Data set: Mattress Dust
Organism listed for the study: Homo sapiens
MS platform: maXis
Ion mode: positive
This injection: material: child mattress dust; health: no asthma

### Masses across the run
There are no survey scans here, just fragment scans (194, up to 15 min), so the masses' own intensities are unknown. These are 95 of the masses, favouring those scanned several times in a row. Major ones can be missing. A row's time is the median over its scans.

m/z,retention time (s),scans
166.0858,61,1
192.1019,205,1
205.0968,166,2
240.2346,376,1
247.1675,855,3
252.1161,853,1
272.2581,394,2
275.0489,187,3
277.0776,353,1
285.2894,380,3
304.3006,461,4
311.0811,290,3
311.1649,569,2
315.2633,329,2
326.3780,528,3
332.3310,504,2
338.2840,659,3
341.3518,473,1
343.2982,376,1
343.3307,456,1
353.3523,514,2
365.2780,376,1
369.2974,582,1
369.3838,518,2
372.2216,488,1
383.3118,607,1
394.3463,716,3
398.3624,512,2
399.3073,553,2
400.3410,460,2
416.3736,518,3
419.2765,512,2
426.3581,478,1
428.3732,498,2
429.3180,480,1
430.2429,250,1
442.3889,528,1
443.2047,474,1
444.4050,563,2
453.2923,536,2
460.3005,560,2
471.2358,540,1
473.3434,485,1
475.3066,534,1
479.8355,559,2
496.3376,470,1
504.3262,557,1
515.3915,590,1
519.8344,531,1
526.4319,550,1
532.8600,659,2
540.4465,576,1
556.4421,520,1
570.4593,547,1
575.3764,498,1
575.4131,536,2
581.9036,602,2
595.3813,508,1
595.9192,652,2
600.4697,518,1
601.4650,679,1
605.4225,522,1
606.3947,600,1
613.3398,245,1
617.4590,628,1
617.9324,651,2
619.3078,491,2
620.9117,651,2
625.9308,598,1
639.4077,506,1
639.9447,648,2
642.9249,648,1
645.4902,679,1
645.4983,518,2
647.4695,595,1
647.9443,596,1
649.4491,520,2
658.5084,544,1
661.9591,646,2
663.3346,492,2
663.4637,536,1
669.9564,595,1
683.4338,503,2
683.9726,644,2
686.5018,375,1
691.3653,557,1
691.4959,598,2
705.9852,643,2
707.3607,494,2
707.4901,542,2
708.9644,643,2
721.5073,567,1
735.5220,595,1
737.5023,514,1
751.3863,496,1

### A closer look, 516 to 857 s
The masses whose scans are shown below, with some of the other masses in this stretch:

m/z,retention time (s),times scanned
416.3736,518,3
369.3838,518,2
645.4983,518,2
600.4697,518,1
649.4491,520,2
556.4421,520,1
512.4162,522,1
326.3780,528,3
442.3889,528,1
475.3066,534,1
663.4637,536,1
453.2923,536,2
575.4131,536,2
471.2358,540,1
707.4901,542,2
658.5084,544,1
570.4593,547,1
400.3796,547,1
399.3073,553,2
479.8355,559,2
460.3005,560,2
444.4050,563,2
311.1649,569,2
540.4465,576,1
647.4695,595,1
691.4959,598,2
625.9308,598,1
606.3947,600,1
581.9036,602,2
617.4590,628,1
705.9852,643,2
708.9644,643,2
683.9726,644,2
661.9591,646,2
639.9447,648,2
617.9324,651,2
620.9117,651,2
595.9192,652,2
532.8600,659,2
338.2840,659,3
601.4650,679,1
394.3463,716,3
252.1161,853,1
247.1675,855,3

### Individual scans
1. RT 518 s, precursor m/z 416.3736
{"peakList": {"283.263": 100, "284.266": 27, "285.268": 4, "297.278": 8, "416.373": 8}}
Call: Tentative composition C24H50NO4+.
Peak formulas, by exact mass:
- 416.373 = C24H50NO4+ (precursor)
- 297.278 = C19H37O2+
- 283.263 = C18H35O2+

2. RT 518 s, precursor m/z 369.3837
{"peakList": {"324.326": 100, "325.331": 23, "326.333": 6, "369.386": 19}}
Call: Likely Stearamidopropyl dimethylamine, CCCCCCCCCCCCCCCCCC(=O)NCCCN(C)C or a close isomer (C23H48N2O, [M+H]+). Class: Fatty Acyls.
Peak formulas, by exact mass:
- 369.386 = C23H49N2O+ (precursor)
- 324.326 = C21H42NO+ (C2H7N lost)

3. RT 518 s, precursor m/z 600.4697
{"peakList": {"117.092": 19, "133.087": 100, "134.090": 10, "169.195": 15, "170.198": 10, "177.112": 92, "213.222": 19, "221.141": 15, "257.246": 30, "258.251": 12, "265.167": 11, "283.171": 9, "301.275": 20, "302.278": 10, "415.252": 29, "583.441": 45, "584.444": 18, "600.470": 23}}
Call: [M+NH4]+ of C30H62O10; a weak lead is Polidocanol, CCCCCCCCCCCCOCCOCCOCCOCCOCCOCCOCCOCCOCCO or something close to it. Class: Organooxygen compounds.
Peak formulas, by exact mass:
- 600.470 = C30H66NO10+ (precursor)
- 583.441 = C30H63O10+ (NH3 lost)
- 415.252 = C18H39O10+
- 301.275 = C18H37O3+
- 283.171 = C19H23O2+
- 257.246 = C16H33O2+
- 213.222 = C14H29O+
- 177.112 = C8H17O4+
- 169.195 = C12H25+
- 133.087 = C6H13O3+
- 117.092 = C6H13O2+

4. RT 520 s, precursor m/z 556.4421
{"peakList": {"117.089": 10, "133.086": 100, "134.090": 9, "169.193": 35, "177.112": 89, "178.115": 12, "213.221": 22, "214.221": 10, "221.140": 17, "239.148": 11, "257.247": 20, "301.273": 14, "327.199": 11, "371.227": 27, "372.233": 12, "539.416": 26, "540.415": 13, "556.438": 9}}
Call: [M+NH4]+ of C28H58O9; a weak lead is Octaethylene glycol monododecyl ether, CCCCCCCCCCCCOCCOCCOCCOCCOCCOCCOCCOCCO or something close to it. Class: Organooxygen compounds.
Peak formulas, by exact mass:
- 556.438 = C28H62NO9+ (precursor)
- 540.415 = C27H58NO9+ (CH4 lost)
- 539.416 = C28H59O9+ (NH3 lost)
- 371.227 = C16H35O9+
- 327.199 = C14H31O8+
- 301.273 = C18H37O3+
- 257.247 = C16H33O2+
- 239.148 = C10H23O6+
- 221.140 = C10H21O5+
- 213.221 = C14H29O+
- 177.112 = C8H17O4+
- 169.193 = C12H25+
- 133.086 = C6H13O3+
- 117.089 = C6H13O2+

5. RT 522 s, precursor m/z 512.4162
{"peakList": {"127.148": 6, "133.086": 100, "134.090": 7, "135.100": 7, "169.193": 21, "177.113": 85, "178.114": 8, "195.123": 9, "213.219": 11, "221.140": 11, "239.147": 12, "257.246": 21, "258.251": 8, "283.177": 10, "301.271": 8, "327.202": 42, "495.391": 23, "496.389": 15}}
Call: [M+NH4]+ of C26H54O8; a weak lead is Dodecylheptaglycol, CCCCCCCCCCCCOCCOCCOCCOCCOCCOCCOCCO or something close to it. Class: Organooxygen compounds.
Peak formulas, by exact mass:
- 496.389 = C25H54NO8+ (CH4 lost)
- 495.391 = C26H55O8+ (NH3 lost)
- 327.202 = C14H31O8+
- 283.177 = C12H27O7+
- 257.246 = C16H33O2+
- 239.147 = C10H23O6+
- 221.140 = C10H21O5+
- 213.219 = C14H29O+
- 195.123 = C8H19O5+
- 177.113 = C8H17O4+
- 135.100 = C6H15O3+
- 133.086 = C6H13O3+
- 127.148 = C9H19+

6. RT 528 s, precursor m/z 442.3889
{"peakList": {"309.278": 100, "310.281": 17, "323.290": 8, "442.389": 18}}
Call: Tentative composition C26H52NO4+. A better scan would help confirm this.
Peak formulas, by exact mass:
- 442.389 = C26H52NO4+ (precursor)
- 309.278 = C20H37O2+

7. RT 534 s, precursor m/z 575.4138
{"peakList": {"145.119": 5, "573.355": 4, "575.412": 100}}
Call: Ion formula C29H60NaO9+; adduct and structure open. Another ion of the same compound would help confirm this.

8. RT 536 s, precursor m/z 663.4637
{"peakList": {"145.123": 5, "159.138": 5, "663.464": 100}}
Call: Likely formula C33H68O11 ([M+Na]+, ion C33H68NaO11+). Class: Organooxygen compounds. Another ion of the same compound would help confirm this.
Peak formulas, by exact mass:
- 663.464 = C33H68NaO11+ (precursor)
- 159.138 = C9H19O2+
- 145.123 = C8H17O2+

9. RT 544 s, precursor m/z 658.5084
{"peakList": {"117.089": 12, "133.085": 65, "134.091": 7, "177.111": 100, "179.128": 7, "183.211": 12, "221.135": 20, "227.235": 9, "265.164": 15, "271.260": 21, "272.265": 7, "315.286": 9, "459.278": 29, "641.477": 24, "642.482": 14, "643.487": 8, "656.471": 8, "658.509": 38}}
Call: [M+NH4]+ of C33H68O11; a weak lead is C13-Alcohol-10-ethoxylate, CCCCCCCCCCCCCOCCOCCOCCOCCOCCOCCOCCOCCOCCOCCO or something close to it. Class: Organooxygen compounds.
Peak formulas, by exact mass:
- 658.509 = C33H72NO11+ (precursor)
- 642.482 = C32H68NO11+ (CH4 lost)
- 641.477 = C33H69O11+ (NH3 lost)
- 459.278 = C20H43O11+
- 315.286 = C19H39O3+
- 271.260 = C17H35O2+
- 265.164 = C12H25O6+
- 227.235 = C15H31O+
- 221.135 = C17H17+
- 183.211 = C13H27+
- 179.128 = C8H19O4+
- 177.111 = C8H17O4+
- 133.085 = C6H13O3+
Candidates for C33H68O11 [M+NH4]+, with the chance of each:
- C13-Alcohol-10-ethoxylate, CCCCCCCCCCCCCOCCOCCOCCOCCOCCOCCOCCOCCOCCOCCO (0.40)
- something else (0.60)

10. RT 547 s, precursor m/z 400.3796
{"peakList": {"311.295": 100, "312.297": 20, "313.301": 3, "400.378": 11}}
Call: [M]+ of C24H50NO3; a weak lead is 2-hydroxyethyl-dimethyl-(2-octadecanoyloxyethyl)azanium, CCCCCCCCCCCCCCCCCC(=O)OCC[N+](C)(C)CCO or something close to it.
Peak formulas, by exact mass:
- 400.378 = C24H50NO3+ (precursor)
- 311.295 = C20H39O2+ (C4H11NO lost)

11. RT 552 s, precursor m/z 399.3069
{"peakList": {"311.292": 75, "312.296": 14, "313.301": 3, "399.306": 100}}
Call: [M+Na]+ of C21H44O5; a weak lead is 2-[2-[2-(2-tridecan-7-yloxyethoxy)ethoxy]ethoxy]ethanol, CCCCCCC(CCCCCC)OCCOCCOCCOCCO or something close to it. Class: Organooxygen compounds. Another ion of the same compound would help confirm this.
Peak formulas, by exact mass:
- 399.306 = C21H44NaO5+ (precursor)
- 311.292 = C20H39O2+

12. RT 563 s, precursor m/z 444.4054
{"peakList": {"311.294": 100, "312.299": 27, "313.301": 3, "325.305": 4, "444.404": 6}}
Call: Tentative composition C26H54NO4+.
Peak formulas, by exact mass:
- 444.404 = C26H54NO4+ (precursor)
- 311.294 = C20H39O2+
Candidates for C26H54NO4 [M]+, with the chance of each:
- CCCCCCCCCCCCCCCCCC(=O)OCC[N+](C)(C)CCOCCO (in silico) (0.11)
- something else (0.89)

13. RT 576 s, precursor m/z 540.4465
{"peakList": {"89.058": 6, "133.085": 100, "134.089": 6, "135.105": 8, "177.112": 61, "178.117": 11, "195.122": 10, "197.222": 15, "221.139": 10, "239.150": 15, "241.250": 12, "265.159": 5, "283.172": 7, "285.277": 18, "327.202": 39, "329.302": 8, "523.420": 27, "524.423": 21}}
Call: Likely formula C28H58O8 ([M+NH4]+, ion C28H62NO8+). Class: Organooxygen compounds. A better scan would help confirm this.
Peak formulas, by exact mass:
- 523.420 = C28H59O8+ (NH3 lost)
- 327.202 = C14H31O8+
- 285.277 = C18H37O2+
- 241.250 = C16H33O+
- 239.150 = C10H23O6+
- 195.122 = C8H19O5+
Candidates for C28H58O8 [M+NH4]+, with the chance of each:
- CCCCCCCCCCCCCCOCCOCCOCCOCCOCCOCCOCCO (0.36)
- something else (0.64)

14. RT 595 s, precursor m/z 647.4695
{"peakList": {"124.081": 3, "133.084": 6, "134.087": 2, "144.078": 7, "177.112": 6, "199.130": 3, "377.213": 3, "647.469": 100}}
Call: Likely formula C33H68O10 ([M+Na]+, ion C33H68NaO10+). A better scan would help confirm this.
Peak formulas, by exact mass:
- 647.469 = C33H68NaO10+ (precursor)
- 377.213 = C16H34NaO8+
- 199.130 = C9H20NaO3+
- 177.112 = C8H17O4+
- 133.084 = C6H13O3+
Candidates for C33H68O10 [M+Na]+, with the chance of each:
- CCCCCCCCCCCCCCCOCCOCCOCCOCCOCCOCCOCCOCCOCCO (0.15)
- CCCCCCCCCCCCOCC(C)OCC(C)OCC(C)OCCOCCOCCOCCOCCOCCO (0.06)
- CCCCCCCCCCCCCOCCOCCOCCOCCOCCOCCOCCOCCOCCOCC (0.05)
- something else (0.74)

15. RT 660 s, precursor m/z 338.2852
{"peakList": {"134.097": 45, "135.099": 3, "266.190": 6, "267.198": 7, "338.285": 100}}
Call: Likely CC(C)(C)CC(C)(C)c1ccc(Nc2ccc(C(C)(C)C)cc2)cc1 (C24H35N, [M+H]+). Class: Benzene and substituted derivatives.
Peak formulas, by exact mass:
- 338.285 = C24H36N+ (precursor)
- 266.190 = C19H24N+ (piece *C(C)(C)c1ccc(Nc2ccc(C(C)(C)C)cc2)cc1)
- 134.097 = C9H12N+
Candidates for C24H35N [M+H]+, with the chance of each:
- CC(C)(C)CC(C)(C)c1ccc(Nc2ccc(C(C)(C)C)cc2)cc1 (0.75)
- something else (0.25)

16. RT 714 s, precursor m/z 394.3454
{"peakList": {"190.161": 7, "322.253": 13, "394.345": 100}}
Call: [M+H]+ of C28H43N; a weak lead is DODPA, CC(C)(C)CC(C)(C)c1ccc(Nc2ccc(C(C)(C)CC(C)(C)C)cc2)cc1 or something close to it. Class: Benzene and substituted derivatives. A better scan would help confirm this.
Peak formulas, by exact mass:
- 394.345 = C28H44N+ (precursor)
- 322.253 = C23H32N+ (C5H12 lost)
Candidates for C28H43N [M+H]+, with the chance of each:
- DODPA, CC(C)(C)CC(C)(C)c1ccc(Nc2ccc(C(C)(C)CC(C)(C)C)cc2)cc1 (0.47)
- CCCCCC(C)(C)c1ccc(Nc2ccc(C(C)(C)CCCCC)cc2)cc1 (0.04)
- CCCCCC(C)(C)c1ccc(Nc2ccccc2C(C)(C)CCCCC)cc1 (0.03)
- 2,4-ditert-butyl-N-[4-(2-methylheptan-2-yl)phenyl]aniline, CCCCCC(C)(C)c1ccc(Nc2ccc(C(C)(C)C)cc2C(C)(C)C)cc1 (0.03)
- something else (0.43)

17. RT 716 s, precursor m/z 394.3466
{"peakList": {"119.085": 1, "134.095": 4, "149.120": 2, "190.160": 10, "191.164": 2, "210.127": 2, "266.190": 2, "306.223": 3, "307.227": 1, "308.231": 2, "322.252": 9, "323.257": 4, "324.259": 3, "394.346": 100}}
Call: [M+H]+ of C28H43N; best candidate, uncertain: DODPA, CC(C)(C)CC(C)(C)c1ccc(Nc2ccc(C(C)(C)CC(C)(C)C)cc2)cc1. Class: Benzene and substituted derivatives.
Peak formulas, by exact mass:
- 394.346 = C28H44N+ (precursor)
- 322.252 = C23H32N+ (C5H12 lost)
- 266.190 = C19H24N+
- 210.127 = C15H16N+
- 190.160 = C13H20N+
- 134.095 = C9H12N+
- 119.085 = C9H11+
Candidates for C28H43N [M+H]+, with the chance of each:
- DODPA, CC(C)(C)CC(C)(C)c1ccc(Nc2ccc(C(C)(C)CC(C)(C)C)cc2)cc1 (0.55)
- 3,5-ditert-butyl-N-(3,5-ditert-butylphenyl)aniline, CC(C)(C)c1cc(Nc2cc(C(C)(C)C)cc(C(C)(C)C)c2)cc(C(C)(C)C)c1 (0.06)
- CCCC(C)C(C)(C)c1ccc(Nc2ccc(C(C)(C)C(C)CCC)cc2)cc1 (0.04)
- something else (0.35)

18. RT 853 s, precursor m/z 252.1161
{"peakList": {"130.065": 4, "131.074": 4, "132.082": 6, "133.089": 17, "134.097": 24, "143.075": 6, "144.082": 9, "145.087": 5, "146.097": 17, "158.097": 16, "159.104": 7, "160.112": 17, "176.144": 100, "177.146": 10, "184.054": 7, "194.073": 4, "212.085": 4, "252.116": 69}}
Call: Ranked ion formulas (unconfirmed): C12H18N3OS+ 0.43. Low-mass fragments fit 146.097 C10H12N+.

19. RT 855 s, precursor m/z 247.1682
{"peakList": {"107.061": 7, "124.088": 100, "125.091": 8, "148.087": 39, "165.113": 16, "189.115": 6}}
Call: Tentative composition C12H19N6+.
Peak formulas, by exact mass:
- 189.115 = C10H13N4+ (C2H6N2 lost)
- 165.113 = C8H13N4+ (C4H6N2 lost)
- 148.087 = C8H10N3+ (C4H9N3 lost)
- 124.088 = C6H10N3+
- 107.061 = C6H7N2+

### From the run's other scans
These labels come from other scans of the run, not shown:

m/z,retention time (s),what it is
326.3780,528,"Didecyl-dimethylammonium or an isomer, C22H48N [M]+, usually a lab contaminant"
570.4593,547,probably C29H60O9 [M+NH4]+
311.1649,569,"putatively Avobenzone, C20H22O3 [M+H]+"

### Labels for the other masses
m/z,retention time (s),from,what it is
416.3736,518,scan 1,tentatively C24H50NO4+
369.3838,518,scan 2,"likely Stearamidopropyl dimethylamine or an isomer, C23H48N2O [M+H]+, usually a lab contaminant"
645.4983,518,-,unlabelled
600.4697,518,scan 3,"tentatively Polidocanol or an isomer, C30H62O10 [M+NH4]+, usually a lab contaminant"
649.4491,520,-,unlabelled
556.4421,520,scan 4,"tentatively Octaethylene glycol monododecyl ether or an isomer, C28H58O9 [M+NH4]+, usually a lab contaminant"
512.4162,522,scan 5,"tentatively Dodecylheptaglycol or an isomer, C26H54O8 [M+NH4]+, usually a lab contaminant"
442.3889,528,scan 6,tentatively C26H52NO4+
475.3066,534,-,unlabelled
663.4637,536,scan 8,probably C33H68O11 [M+Na]+
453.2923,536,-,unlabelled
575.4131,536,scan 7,probably C29H60NaO9+
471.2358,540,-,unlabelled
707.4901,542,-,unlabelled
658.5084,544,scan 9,"tentatively C13-Alcohol-10-ethoxylate or an isomer, C33H68O11 [M+NH4]+, usually a lab contaminant"
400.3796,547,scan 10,"tentatively 2-hydroxyethyl-dimethyl-(2-octadecanoyloxyethyl)azanium or an isomer, C24H50NO3 [M]+, usually a lab contaminant"
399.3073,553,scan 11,"tentatively 2-[2-[2-(2-tridecan-7-yloxyethoxy)ethoxy]ethoxy]ethanol or an isomer, C21H44O5 [M+Na]+, usually a lab contaminant"
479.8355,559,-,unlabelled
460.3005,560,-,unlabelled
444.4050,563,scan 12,tentatively C26H54NO4+
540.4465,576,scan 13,probably C28H58O8 [M+NH4]+
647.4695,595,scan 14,probably C33H68O10 [M+Na]+
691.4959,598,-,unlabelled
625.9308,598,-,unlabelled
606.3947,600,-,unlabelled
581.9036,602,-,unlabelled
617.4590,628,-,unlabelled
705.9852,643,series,"likely a PEG-type polymer or detergent, in a series with steps of C2H4O"
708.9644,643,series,"likely a PEG-type polymer or detergent, in a series with steps of C2H4O"
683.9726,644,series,"likely a PEG-type polymer or detergent, in a series with steps of C2H4O"
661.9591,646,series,"likely a PEG-type polymer or detergent, in a series with steps of C2H4O"
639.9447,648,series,"likely a PEG-type polymer or detergent, in a series with steps of C2H4O"
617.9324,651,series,"likely a PEG-type polymer or detergent, in a series with steps of C2H4O"
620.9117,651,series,"likely a PEG-type polymer or detergent, in a series with steps of C2H4O"
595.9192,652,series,"likely a PEG-type polymer or detergent, in a series with steps of C2H4O"
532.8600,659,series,"likely a PEG-type polymer or detergent, in a series with steps of C2H4O"
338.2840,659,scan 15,"likely CC(C)(C)CC(C)(C)c1ccc(Nc2ccc(C(C)(C)C)cc2)cc1, C24H35N [M+H]+, usually a lab contaminant"
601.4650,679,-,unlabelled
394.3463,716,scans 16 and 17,"tentatively DODPA or an isomer, C28H43N [M+H]+, usually a lab contaminant"
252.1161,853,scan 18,unlabelled
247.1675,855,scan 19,tentatively C12H19N6+